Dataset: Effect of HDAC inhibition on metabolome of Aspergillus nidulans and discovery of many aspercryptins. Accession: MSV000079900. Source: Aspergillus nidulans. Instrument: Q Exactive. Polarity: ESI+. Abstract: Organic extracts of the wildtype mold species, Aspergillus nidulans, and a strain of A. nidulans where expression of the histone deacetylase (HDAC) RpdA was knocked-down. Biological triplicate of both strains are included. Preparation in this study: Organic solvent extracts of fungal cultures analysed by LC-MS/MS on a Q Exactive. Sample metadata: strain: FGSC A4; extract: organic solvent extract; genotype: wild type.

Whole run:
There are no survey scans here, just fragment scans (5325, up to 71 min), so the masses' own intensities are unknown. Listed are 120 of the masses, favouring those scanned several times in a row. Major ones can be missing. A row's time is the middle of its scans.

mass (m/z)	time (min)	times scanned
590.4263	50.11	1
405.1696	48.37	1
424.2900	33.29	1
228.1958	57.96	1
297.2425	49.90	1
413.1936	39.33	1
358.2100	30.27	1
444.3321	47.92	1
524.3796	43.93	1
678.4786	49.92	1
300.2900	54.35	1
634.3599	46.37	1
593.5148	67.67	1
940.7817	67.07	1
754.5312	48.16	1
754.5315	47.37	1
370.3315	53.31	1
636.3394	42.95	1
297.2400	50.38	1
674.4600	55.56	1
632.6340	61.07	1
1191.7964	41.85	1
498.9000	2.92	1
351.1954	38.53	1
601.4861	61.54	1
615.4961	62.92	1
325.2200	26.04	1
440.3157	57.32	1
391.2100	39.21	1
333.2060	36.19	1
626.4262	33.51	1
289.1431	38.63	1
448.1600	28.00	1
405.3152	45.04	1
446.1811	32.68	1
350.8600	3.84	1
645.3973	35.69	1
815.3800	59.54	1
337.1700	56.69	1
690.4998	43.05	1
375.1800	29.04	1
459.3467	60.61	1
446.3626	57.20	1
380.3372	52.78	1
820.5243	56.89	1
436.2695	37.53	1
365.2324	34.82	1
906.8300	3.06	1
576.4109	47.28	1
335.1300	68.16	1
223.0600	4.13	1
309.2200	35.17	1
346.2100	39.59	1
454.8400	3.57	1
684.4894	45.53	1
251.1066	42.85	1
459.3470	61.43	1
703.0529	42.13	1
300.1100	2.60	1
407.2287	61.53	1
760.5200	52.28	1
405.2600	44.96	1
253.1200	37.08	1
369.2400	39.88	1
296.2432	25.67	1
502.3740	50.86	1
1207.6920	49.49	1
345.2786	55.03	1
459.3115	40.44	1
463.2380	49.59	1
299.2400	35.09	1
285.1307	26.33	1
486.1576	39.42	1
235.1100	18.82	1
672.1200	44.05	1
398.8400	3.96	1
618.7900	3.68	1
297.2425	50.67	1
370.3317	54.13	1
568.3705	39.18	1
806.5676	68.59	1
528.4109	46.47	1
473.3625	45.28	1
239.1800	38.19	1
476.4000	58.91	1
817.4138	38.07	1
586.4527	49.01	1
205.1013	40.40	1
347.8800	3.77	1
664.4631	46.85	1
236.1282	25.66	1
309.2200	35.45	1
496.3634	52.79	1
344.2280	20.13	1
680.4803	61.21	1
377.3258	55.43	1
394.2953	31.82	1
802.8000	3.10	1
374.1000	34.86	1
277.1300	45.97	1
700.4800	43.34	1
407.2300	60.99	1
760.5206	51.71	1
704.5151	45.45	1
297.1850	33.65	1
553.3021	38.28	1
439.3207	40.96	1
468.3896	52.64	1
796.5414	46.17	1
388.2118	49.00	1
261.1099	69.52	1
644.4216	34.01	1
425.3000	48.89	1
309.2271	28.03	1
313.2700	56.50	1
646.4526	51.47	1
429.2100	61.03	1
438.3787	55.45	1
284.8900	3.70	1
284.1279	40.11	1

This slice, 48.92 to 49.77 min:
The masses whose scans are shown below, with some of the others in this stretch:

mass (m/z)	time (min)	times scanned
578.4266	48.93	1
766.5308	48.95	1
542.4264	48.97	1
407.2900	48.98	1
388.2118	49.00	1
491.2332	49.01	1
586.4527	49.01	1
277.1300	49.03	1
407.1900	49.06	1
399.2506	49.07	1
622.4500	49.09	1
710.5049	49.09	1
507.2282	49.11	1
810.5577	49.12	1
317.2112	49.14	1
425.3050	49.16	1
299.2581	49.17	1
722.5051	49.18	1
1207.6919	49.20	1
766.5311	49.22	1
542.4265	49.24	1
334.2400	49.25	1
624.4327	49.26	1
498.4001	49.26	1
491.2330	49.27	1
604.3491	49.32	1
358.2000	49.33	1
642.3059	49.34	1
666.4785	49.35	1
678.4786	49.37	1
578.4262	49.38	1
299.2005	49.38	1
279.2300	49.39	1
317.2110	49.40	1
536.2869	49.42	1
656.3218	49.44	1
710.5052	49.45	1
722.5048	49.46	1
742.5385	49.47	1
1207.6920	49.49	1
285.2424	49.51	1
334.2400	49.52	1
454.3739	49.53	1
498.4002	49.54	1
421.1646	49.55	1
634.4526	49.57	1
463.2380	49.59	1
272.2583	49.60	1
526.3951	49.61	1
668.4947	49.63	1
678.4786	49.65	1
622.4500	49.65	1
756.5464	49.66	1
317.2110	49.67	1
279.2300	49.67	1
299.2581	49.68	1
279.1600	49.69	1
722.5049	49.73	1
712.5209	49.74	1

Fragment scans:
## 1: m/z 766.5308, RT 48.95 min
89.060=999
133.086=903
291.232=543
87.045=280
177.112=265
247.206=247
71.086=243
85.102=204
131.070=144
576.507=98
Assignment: [M+NH4]+ of C39H72O13; a weak lead is CCCCCCCCCc1ccc(OCCOCCOCCOCCOCCOCCOCCOCCOCCOCCOCCOCCO)cc1 or something close to it.
Ranked candidates for C39H72O13 [M+NH4]+:
  CCCCCCCCCc1ccc(OCCOCCOCCOCCOCCOCCOCCOCCOCCOCCOCCOCCO)cc1 0.33
  CCCCCCC(C)(C)c1ccc(OCCOCCOCCOCCOCCOCCOCCOCCOCCOCCOCCOCCO)cc1 0.04
  not listed 0.63
Peaks:
  m/z 291.232 C19H31O2+
  m/z 247.206 C17H27O+
  m/z 177.112 C8H17O4+
  m/z 133.086 C6H13O3+
  m/z 131.070 C6H11O3+
  m/z 89.060 C4H9O2+
  m/z 87.045 C4H7O2+
  m/z 85.102 C6H13+
  m/z 71.086 C5H11+

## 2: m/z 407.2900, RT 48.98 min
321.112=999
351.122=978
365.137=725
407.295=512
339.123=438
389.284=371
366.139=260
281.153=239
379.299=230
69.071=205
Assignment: Low-mass fragments fit 69.071 C5H9+. Formula: undetermined. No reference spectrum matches.

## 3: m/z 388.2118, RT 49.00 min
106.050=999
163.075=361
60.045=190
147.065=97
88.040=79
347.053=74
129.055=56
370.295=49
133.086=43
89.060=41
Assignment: Likely formula C22H29NO5 ([M+H]+, ion C22H30NO5+). This scan alone may not settle the call.
Peaks:
  m/z 163.075 C10H11O2+
  m/z 147.065 C6H11O4+
  m/z 129.055 C6H9O3+
  m/z 106.050 C3H8NO3+
  m/z 88.040 C3H6NO2+
  m/z 60.045 C2H6NO+

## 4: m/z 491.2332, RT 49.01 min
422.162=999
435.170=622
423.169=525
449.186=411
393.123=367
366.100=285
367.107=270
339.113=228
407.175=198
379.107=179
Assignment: The ion is C32H31N2O3+. Class: Prenol lipids.
Peaks:
  m/z 449.186 C29H25N2O3+
  m/z 435.170 C28H23N2O3+
  m/z 422.162 C27H22N2O3+•
  m/z 407.175 C27H23N2O2+
  m/z 379.107 C24H15N2O3+
  m/z 366.100 C23H14N2O3+•
  m/z 339.113 C22H15N2O2+

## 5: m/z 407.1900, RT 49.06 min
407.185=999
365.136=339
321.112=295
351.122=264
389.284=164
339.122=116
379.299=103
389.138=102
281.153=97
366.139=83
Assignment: Formula: undetermined. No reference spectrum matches.

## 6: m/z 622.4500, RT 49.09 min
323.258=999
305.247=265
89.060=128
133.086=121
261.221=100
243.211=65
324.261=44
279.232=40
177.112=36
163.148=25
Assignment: Ion formula probably C30H65NNaO10+. Another ion of the same compound would help confirm this.
Peaks:
  m/z 323.258 C20H35O3+
  m/z 305.247 C20H33O2+
  m/z 279.232 C18H31O2+
  m/z 261.221 C18H29O+
  m/z 243.211 C18H27+
  m/z 133.086 C6H13O3+
  m/z 89.060 C4H9O2+

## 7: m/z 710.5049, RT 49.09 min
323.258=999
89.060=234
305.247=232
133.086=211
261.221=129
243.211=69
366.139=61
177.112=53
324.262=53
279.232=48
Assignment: Likely formula C36H68O12 ([M+NH4]+, ion C36H72NO12+).
Peaks:
  m/z 366.139 C14H24NO10+
  m/z 323.258 C20H35O3+
  m/z 305.247 C20H33O2+
  m/z 279.232 C18H31O2+
  m/z 261.221 C18H29O+
  m/z 243.211 C18H27+
  m/z 177.112 C8H17O4+
  m/z 133.086 C6H13O3+
  m/z 89.060 C4H9O2+

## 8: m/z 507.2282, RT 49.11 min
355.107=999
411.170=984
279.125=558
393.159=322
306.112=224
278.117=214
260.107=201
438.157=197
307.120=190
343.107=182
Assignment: Likely formula C32H30N2O4 ([M+H]+, ion C32H31N2O4+).
Peaks:
  m/z 411.170 C26H23N2O3+
  m/z 393.159 C26H21N2O2+
  m/z 355.107 C22H15N2O3+
  m/z 306.112 C19H16NO3+
  m/z 279.125 C18H17NO2+•
  m/z 278.117 C18H16NO2+
  m/z 260.107 C18H14NO+

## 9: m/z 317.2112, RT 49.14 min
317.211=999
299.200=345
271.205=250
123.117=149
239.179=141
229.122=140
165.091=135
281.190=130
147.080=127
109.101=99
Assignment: The ion is C20H29O3+.
Peaks:
  m/z 317.211 C20H29O3+ precursor
  m/z 299.200 C20H27O2+
  m/z 281.190 C20H25O+
  m/z 271.205 C19H27O+
  m/z 239.179 C18H23+
  m/z 229.122 C15H17O2+
  m/z 165.091 C10H13O2+
  m/z 147.080 C10H11O+
  m/z 123.117 C9H15+
  m/z 109.101 C8H13+

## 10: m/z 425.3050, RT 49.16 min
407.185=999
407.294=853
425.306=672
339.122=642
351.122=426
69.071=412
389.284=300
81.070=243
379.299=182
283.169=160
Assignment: Ion formula probably C28H41O3+.

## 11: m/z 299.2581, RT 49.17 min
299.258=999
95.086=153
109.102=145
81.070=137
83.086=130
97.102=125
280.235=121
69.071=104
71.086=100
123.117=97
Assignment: The ion is C18H35O3+.
Ranked candidates:
  9,10-Dihydroxystearic acid, CCCCCCCCC(O)C(O)CCCCCCCC(=O)O as [M+H-H2O]+ 0.11
  FA 18:1+1O, CCCCCCCCC1OC1CCCCCCCC(=O)O as [M+H]+ 0.09
  not listed 0.80
Peaks:
  m/z 299.258 C18H35O3+ precursor
  m/z 123.117 C9H15+
  m/z 109.102 C8H13+
  m/z 97.102 C7H13+
  m/z 95.086 C7H11+
  m/z 83.086 C6H11+
  m/z 81.070 C6H9+
  m/z 71.086 C5H11+
  m/z 69.071 C5H9+

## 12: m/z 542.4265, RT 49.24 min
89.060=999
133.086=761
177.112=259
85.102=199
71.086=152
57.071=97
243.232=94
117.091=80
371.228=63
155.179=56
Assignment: Level 3: related to the [M+NH4]+ ion of Polidocanol, CCCCCCCCCCCCOCCOCCOCCOCCOCCOCCOCCOCCOCCO, with -C3H6O (-58.0419 Da). Formula C27H56O9, [M+NH4]+.
Peaks:
  m/z 371.228 C16H35O9+
  m/z 243.232 C15H31O2+
  m/z 177.112 C8H17O4+
  m/z 155.179 C11H23+
  m/z 133.086 C6H13O3+
  m/z 117.091 C6H13O2+
  m/z 89.060 C4H9O2+
  m/z 85.102 C6H13+
  m/z 71.086 C5H11+
  m/z 57.071 C4H9+

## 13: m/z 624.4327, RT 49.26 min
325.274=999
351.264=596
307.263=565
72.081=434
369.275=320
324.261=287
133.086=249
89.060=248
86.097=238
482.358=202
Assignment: [M+H]+ of C32H57N5O7; a weak lead is emericellamide F, CCCCCCCCC(C)C1CC(=O)NCC(=O)NC(C(C)C)C(=O)NC(CC(C)C)C(=O)NC(C)C(=O)NC(C)C(=O)O1 or something close to it. Class: Peptidomimetics.
Ranked candidates for C32H57N5O7 [M+H]+:
  emericellamide F, CCCCCCCCC(C)C1CC(=O)NCC(=O)NC(C(C)C)C(=O)NC(CC(C)C)C(=O)NC(C)C(=O)NC(C)C(=O)O1 0.24
  emericellamide E, CCCCCCCCCC1OC(=O)C(C)NC(=O)C(C)NC(=O)C(CC(C)C)NC(=O)C(C(C)C)NC(=O)CNC(=O)C1C 0.11
  not listed 0.65
Peaks:
  m/z 482.358 C26H48N3O5+
  m/z 324.261 C13H34N5O4+
  m/z 86.097 C5H12N+
  m/z 72.081 C4H10N+

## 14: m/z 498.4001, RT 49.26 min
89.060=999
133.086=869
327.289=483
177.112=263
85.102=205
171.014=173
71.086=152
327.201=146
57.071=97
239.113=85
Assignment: [M+NH4]+ of C25H52O8; a weak lead is CCCCCCCCCCCOCCOCCOCCOCCOCCOCCOCCO or something close to it. Class: Organooxygen compounds.
Peaks:
  m/z 327.201 C14H31O8+
  m/z 239.113 C9H19O7+
  m/z 177.112 C8H17O4+
  m/z 133.086 C6H13O3+
  m/z 89.060 C4H9O2+
  m/z 85.102 C6H13+
  m/z 71.086 C5H11+
  m/z 57.071 C4H9+

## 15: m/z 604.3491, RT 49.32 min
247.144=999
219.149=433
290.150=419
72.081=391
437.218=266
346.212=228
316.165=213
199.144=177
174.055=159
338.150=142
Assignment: [M+H]+ of C34H45N5O5; a weak lead is Nidulanin A, C=CC(C)(C)Nc1ccccc1C(=O)CC1NC(=O)C(C(C)C)NC(=O)C(C(C)C)NC(=O)C(Cc2ccccc2)NC1=O or something close to it. Class: Carboxylic acids and derivatives.
Ranked candidates for C34H45N5O5 [M+H]+:
  Nidulanin A, C=CC(C)(C)Nc1ccccc1C(=O)CC1NC(=O)C(C(C)C)NC(=O)C(C(C)C)NC(=O)C(Cc2ccccc2)NC1=O 0.39
  C=CC(C)(C)Nc1ccccc1C(=O)CC1NC(=O)C(Cc2ccccc2)NC(=O)C(C(C)C)NC(=O)C(C(C)C)NC1=O 0.16
  not listed 0.45
Peaks:
  m/z 437.218 C24H29N4O4+
  m/z 346.212 C19H28N3O3+
  m/z 316.165 C17H22N3O3+
  m/z 290.150 C15H20N3O3+
  m/z 247.144 C14H19N2O2+
  m/z 219.149 C13H19N2O+
  m/z 199.144 C10H19N2O2+
  m/z 174.055 C10H8NO2+
  m/z 72.081 C4H10N+

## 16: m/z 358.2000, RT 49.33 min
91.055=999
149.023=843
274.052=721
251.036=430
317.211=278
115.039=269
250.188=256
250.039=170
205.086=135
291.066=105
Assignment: Low-mass fragments fit 115.039 C5H7O3+, 91.055 C7H7+. Formula: undetermined. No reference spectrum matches.

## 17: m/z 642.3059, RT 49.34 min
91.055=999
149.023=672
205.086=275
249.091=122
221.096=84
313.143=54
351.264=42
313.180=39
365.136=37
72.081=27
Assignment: Likely formula C34H45N5O5 ([M+K]+, ion C34H45KN5O5+). Another ion of the same compound would help confirm this.
Peaks:
  m/z 351.264 C20H35N2O3+
  m/z 249.091 C17H13O2+
  m/z 221.096 C16H13O+
  m/z 91.055 C7H7+

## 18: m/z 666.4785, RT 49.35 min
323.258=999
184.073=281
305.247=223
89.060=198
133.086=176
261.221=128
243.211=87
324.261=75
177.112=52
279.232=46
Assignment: Ion formula probably C34H68NO11+.
Ranked candidates for C34H64O11 [M+NH4]+:
  O=CCCCCCCCC=CCCCCCCCC(=O)OCCOCCOCCOCCOCCOCCOCCOCCO (in silico) 0.07
  CCCCCC1OC1CC=CCCCCCCCC(=O)OCCOCCOCCOCCOCCOCCOCCOCCO (in silico) 0.04
  not listed 0.89
Peaks:
  m/z 305.247 C20H33O2+
  m/z 279.232 C18H31O2+
  m/z 261.221 C18H29O+
  m/z 243.211 C18H27+
  m/z 177.112 C8H17O4+
  m/z 133.086 C6H13O3+
  m/z 89.060 C4H9O2+

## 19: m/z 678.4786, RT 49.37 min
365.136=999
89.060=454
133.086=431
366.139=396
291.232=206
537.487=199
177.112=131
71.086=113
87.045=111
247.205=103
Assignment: Likely formula C35H64O11 ([M+NH4]+, ion C35H68NO11+). Class: Phenol ethers.
Ranked candidates for C35H64O11 [M+NH4]+:
  CCCCCCCCCc1ccc(OCCOCCOCCOCCOCCOCCOCCOCCOCCOCCO)cc1 0.48
  CC(C)CCCCCCc1ccc(OCCOCCOCCOCCOCCOCCOCCOCCOCCOCCO)cc1 0.06
  CCCCCCCCCc1ccccc1OCCOCCOCCOCCOCCOCCOCCOCCOCCOCCO 0.05
  not listed 0.41
Peaks:
  m/z 537.487 C34H65O4+
  m/z 291.232 C19H31O2+
  m/z 247.205 C17H27O+
  m/z 177.112 C8H17O4+
  m/z 133.086 C6H13O3+
  m/z 89.060 C4H9O2+
  m/z 87.045 C4H7O2+
  m/z 71.086 C5H11+

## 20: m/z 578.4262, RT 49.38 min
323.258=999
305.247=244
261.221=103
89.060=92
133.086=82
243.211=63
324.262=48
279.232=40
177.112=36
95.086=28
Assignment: Low-mass fragments fit 133.086 C6H13O3+, 89.060 C4H9O2+. Formula: undetermined. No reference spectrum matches.

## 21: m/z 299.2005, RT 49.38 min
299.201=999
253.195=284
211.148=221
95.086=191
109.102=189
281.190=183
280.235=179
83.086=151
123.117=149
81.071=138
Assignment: The ion is C20H27O2+.
Peaks:
  m/z 299.201 C20H27O2+ precursor
  m/z 281.190 C20H25O+
  m/z 253.195 C19H25+
  m/z 211.148 C16H19+
  m/z 123.117 C9H15+
  m/z 109.102 C8H13+
  m/z 95.086 C7H11+
  m/z 83.086 C6H11+
  m/z 81.071 C6H9+

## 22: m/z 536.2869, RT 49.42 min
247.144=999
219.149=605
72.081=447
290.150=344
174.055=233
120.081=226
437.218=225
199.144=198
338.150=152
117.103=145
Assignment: Likely formula C29H37N5O5 ([M+H]+, ion C29H38N5O5+).
Peaks:
  m/z 437.218 C24H29N4O4+
  m/z 338.150 C19H20N3O3+
  m/z 290.150 C15H20N3O3+
  m/z 247.144 C14H19N2O2+
  m/z 219.149 C13H19N2O+
  m/z 199.144 C10H19N2O2+
  m/z 174.055 C10H8NO2+
  m/z 120.081 C8H10N+
  m/z 117.103 C5H13N2O+
  m/z 72.081 C4H10N+

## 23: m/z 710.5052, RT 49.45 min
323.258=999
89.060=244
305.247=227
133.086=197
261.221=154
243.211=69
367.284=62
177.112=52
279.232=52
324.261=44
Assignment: Likely formula C36H68O12 ([M+NH4]+, ion C36H72NO12+).
Peaks:
  m/z 367.284 C22H39O4+
  m/z 323.258 C20H35O3+
  m/z 305.247 C20H33O2+
  m/z 261.221 C18H29O+
  m/z 243.211 C18H27+
  m/z 177.112 C8H17O4+
  m/z 133.086 C6H13O3+
  m/z 89.060 C4H9O2+

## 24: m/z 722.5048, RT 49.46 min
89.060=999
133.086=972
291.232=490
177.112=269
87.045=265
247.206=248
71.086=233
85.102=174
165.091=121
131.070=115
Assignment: [M+NH4]+ of C37H68O12; a weak lead is CCCCCCCCCc1ccc(OCCOCCOCCOCCOCCOCCOCCOCCOCCOCCOCCO)cc1 or something close to it. Class: Phenol ethers.
Ranked candidates for C37H68O12 [M+NH4]+:
  CCCCCCCCCc1ccc(OCCOCCOCCOCCOCCOCCOCCOCCOCCOCCOCCO)cc1 0.37
  CCCCCCC(C)(C)c1ccc(OCCOCCOCCOCCOCCOCCOCCOCCOCCOCCOCCO)cc1 0.11
  CCC(C)CCC(CC)c1ccc(OCCOCCOCCOCCOCCOCCOCCOCCOCCOCCOCCO)cc1 0.06
  not listed 0.46
Peaks:
  m/z 291.232 C19H31O2+
  m/z 247.206 C17H27O+
  m/z 177.112 C8H17O4+
  m/z 165.091 C10H13O2+
  m/z 133.086 C6H13O3+
  m/z 131.070 C6H11O3+
  m/z 89.060 C4H9O2+
  m/z 87.045 C4H7O2+
  m/z 85.102 C6H13+
  m/z 71.086 C5H11+

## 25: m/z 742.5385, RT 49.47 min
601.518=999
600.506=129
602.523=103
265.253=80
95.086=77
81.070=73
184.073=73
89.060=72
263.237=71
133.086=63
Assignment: The ion is C41H77NO8P+.

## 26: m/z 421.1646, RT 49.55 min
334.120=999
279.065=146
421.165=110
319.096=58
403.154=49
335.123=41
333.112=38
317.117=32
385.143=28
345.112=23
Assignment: Likely formula C25H24O6 ([M+H]+, ion C25H25O6+).
Peaks:
  m/z 421.165 C25H25O6+ precursor
  m/z 403.154 C25H23O5+
  m/z 334.120 C21H18O4+•
  m/z 319.096 C20H15O4+
  m/z 279.065 C17H11O4+

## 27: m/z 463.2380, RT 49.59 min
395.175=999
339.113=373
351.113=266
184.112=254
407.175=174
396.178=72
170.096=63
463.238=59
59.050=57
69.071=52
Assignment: Mass differences fit C4H8 to 407.175. Candidate ion formulas, none certain: C31H31N2O2+ 0.56. Top candidate: [M+H]+ of C31H30N2O2. Assuming C31H31N2O2+: fragment formulas: 407.175 C27H23N2O2+, 395.175 C26H23N2O2+, 351.113 C23H15N2O2+, 339.113 C22H15N2O2+, 184.112 C13H14N+, 170.096 C12H12N+, 69.071 C5H9+, 59.050 C3H7O+. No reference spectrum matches.

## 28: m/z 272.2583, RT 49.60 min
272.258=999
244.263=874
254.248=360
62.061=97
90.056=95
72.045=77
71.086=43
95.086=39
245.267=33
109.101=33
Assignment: Likely formula C16H33NO2 ([M+H]+, ion C16H34NO2+).
Peaks:
  m/z 272.258 C16H34NO2+ precursor
  m/z 254.248 C16H32NO+
  m/z 244.263 C15H34NO+
  m/z 95.086 C7H11+
  m/z 90.056 C3H8NO2+
  m/z 72.045 C3H6NO+
  m/z 71.086 C5H11+
  m/z 62.061 C2H8NO+

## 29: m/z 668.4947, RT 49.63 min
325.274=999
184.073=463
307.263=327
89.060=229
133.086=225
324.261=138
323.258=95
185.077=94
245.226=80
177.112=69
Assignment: Low-mass fragments fit 133.086 C6H13O3+, 89.060 C4H9O2+. Formula: undetermined. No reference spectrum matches.

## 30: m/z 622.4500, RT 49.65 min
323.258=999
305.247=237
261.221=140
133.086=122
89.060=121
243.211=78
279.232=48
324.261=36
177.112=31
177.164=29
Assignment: Low-mass fragments fit 133.086 C6H13O3+, 89.060 C4H9O2+. Formula: undetermined. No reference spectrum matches.

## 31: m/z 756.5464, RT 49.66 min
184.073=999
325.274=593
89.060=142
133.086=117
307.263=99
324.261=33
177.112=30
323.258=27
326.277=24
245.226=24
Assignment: Low-mass fragments fit 133.086 C6H13O3+, 89.060 C4H9O2+. Formula: undetermined. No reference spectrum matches.

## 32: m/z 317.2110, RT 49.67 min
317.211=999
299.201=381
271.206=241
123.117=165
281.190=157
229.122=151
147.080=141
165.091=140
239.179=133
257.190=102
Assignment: The ion is C20H29O3+.
Peaks:
  m/z 317.211 C20H29O3+ precursor
  m/z 299.201 C20H27O2+
  m/z 281.190 C20H25O+
  m/z 271.206 C19H27O+
  m/z 257.190 C18H25O+
  m/z 239.179 C18H23+
  m/z 229.122 C15H17O2+
  m/z 165.091 C10H13O2+
  m/z 147.080 C10H11O+
  m/z 123.117 C9H15+

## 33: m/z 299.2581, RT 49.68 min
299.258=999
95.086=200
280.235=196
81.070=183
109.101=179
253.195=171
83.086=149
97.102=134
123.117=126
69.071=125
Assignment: The ion is C18H35O3+.
Peaks:
  m/z 299.258 C18H35O3+ precursor
  m/z 123.117 C9H15+
  m/z 109.101 C8H13+
  m/z 97.102 C7H13+
  m/z 95.086 C7H11+
  m/z 83.086 C6H11+
  m/z 81.070 C6H9+
  m/z 69.071 C5H9+

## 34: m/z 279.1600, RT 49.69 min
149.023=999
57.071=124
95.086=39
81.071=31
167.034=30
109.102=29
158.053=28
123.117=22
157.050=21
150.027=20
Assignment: [M+H]+ of C16H22O4; a weak lead is Dibutyl phthalate, CCCCOC(=O)c1ccccc1C(=O)OCCCC or something close to it. Class: Benzene and substituted derivatives.
Peaks:
  m/z 149.023 C8H5O3+
  m/z 57.071 C4H9+

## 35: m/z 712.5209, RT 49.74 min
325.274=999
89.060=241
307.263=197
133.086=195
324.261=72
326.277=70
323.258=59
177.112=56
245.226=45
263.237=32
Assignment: Likely formula C36H70O12 ([M+NH4]+, ion C36H74NO12+).
Peaks:
  m/z 325.274 C20H37O3+
  m/z 323.258 C20H35O3+
  m/z 307.263 C20H35O2+
  m/z 245.226 C18H29+
  m/z 177.112 C8H17O4+
  m/z 133.086 C6H13O3+
  m/z 89.060 C4H9O2+

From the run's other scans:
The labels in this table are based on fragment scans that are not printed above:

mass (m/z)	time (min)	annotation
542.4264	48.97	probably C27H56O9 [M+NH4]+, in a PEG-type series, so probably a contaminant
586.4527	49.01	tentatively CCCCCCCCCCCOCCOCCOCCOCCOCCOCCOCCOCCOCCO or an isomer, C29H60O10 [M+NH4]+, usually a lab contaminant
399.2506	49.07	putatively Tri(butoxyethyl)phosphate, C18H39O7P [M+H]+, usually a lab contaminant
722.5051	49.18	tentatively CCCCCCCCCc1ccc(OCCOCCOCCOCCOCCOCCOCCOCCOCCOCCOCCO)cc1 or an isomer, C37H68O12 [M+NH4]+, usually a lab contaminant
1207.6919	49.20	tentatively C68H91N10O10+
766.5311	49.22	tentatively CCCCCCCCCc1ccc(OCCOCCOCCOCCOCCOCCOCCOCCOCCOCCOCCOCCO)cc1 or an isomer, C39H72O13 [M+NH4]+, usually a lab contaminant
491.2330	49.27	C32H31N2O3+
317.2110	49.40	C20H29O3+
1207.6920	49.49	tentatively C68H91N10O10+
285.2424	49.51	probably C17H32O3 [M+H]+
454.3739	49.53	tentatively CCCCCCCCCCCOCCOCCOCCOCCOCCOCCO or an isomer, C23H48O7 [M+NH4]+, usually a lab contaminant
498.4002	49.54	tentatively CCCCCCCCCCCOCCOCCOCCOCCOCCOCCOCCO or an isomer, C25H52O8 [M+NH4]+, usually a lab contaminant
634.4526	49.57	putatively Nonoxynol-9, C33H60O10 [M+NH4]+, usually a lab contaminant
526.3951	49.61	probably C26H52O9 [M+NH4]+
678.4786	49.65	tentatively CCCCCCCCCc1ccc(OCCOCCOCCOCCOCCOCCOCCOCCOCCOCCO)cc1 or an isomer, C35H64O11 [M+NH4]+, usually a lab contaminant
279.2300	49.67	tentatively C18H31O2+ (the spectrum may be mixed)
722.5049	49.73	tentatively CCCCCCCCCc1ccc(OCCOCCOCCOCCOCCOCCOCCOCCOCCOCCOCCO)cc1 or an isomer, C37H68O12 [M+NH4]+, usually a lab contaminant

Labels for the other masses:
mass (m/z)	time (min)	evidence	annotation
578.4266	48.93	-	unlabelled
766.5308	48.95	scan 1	tentatively CCCCCCCCCc1ccc(OCCOCCOCCOCCOCCOCCOCCOCCOCCOCCOCCOCCO)cc1 or an isomer, C39H72O13 [M+NH4]+, usually a lab contaminant
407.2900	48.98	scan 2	unlabelled
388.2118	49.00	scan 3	probably C22H29NO5 [M+H]+
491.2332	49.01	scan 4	C32H31N2O3+
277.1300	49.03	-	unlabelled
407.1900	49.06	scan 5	unlabelled
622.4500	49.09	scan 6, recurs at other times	tentatively C30H65NNaO10+ (perhaps background, or a peak's tail)
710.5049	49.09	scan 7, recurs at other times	probably C36H68O12 [M+NH4]+ (perhaps background, or a peak's tail)
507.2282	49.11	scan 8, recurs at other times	probably C32H30N2O4 [M+H]+ (perhaps background, or a peak's tail)
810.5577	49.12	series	likely an ethoxylated polymer, one of a series with steps of C2H4O
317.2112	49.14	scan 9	C20H29O3+
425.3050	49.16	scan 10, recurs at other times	tentatively C28H41O3+ (perhaps background, or a peak's tail)
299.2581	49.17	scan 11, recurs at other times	C18H35O3+ (perhaps background, or a peak's tail)
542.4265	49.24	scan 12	probably C27H56O9 [M+NH4]+, in a PEG-type series, so probably a contaminant
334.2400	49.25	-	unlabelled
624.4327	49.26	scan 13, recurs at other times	tentatively emericellamide F or an isomer, C32H57N5O7 [M+H]+ (perhaps background, or a peak's tail)
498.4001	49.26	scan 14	tentatively CCCCCCCCCCCOCCOCCOCCOCCOCCOCCOCCO or an isomer, C25H52O8 [M+NH4]+, usually a lab contaminant
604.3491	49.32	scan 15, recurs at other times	tentatively Nidulanin A or an isomer, C34H45N5O5 [M+H]+ (perhaps background, or a peak's tail)
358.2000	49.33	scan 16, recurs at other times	unlabelled (perhaps background, or a peak's tail)
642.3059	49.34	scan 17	probably C34H45N5O5 [M+K]+
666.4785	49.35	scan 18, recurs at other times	tentatively C34H68NO11+ (perhaps background, or a peak's tail)
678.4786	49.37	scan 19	probably C35H64O11 [M+NH4]+, in a PEG-type series, so probably a contaminant
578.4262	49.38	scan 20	unlabelled
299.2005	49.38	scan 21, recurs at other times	C20H27O2+ (perhaps background, or a peak's tail)
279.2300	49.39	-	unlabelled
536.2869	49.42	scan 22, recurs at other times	probably C29H37N5O5 [M+H]+ (perhaps background, or a peak's tail)
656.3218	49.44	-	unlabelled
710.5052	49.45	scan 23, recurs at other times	probably C36H68O12 [M+NH4]+ (perhaps background, or a peak's tail)
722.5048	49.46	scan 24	tentatively CCCCCCCCCc1ccc(OCCOCCOCCOCCOCCOCCOCCOCCOCCOCCOCCO)cc1 or an isomer, C37H68O12 [M+NH4]+, usually a lab contaminant
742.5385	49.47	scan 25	probably C41H77NO8P+
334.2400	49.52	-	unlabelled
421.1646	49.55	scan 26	probably C25H24O6 [M+H]+
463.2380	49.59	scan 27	unlabelled
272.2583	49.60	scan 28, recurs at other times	probably C16H33NO2 [M+H]+ (perhaps background, or a peak's tail)
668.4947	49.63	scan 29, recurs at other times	unlabelled (perhaps background, or a peak's tail)
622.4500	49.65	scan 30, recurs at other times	unlabelled (perhaps background, or a peak's tail)
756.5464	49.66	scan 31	unlabelled
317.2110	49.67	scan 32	C20H29O3+
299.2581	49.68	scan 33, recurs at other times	C18H35O3+ (perhaps background, or a peak's tail)
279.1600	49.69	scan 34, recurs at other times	tentatively Dibutyl phthalate or an isomer, C16H22O4 [M+H]+, usually a lab contaminant (perhaps background, or a peak's tail)
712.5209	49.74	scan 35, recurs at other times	probably C36H70O12 [M+NH4]+ (perhaps background, or a peak's tail)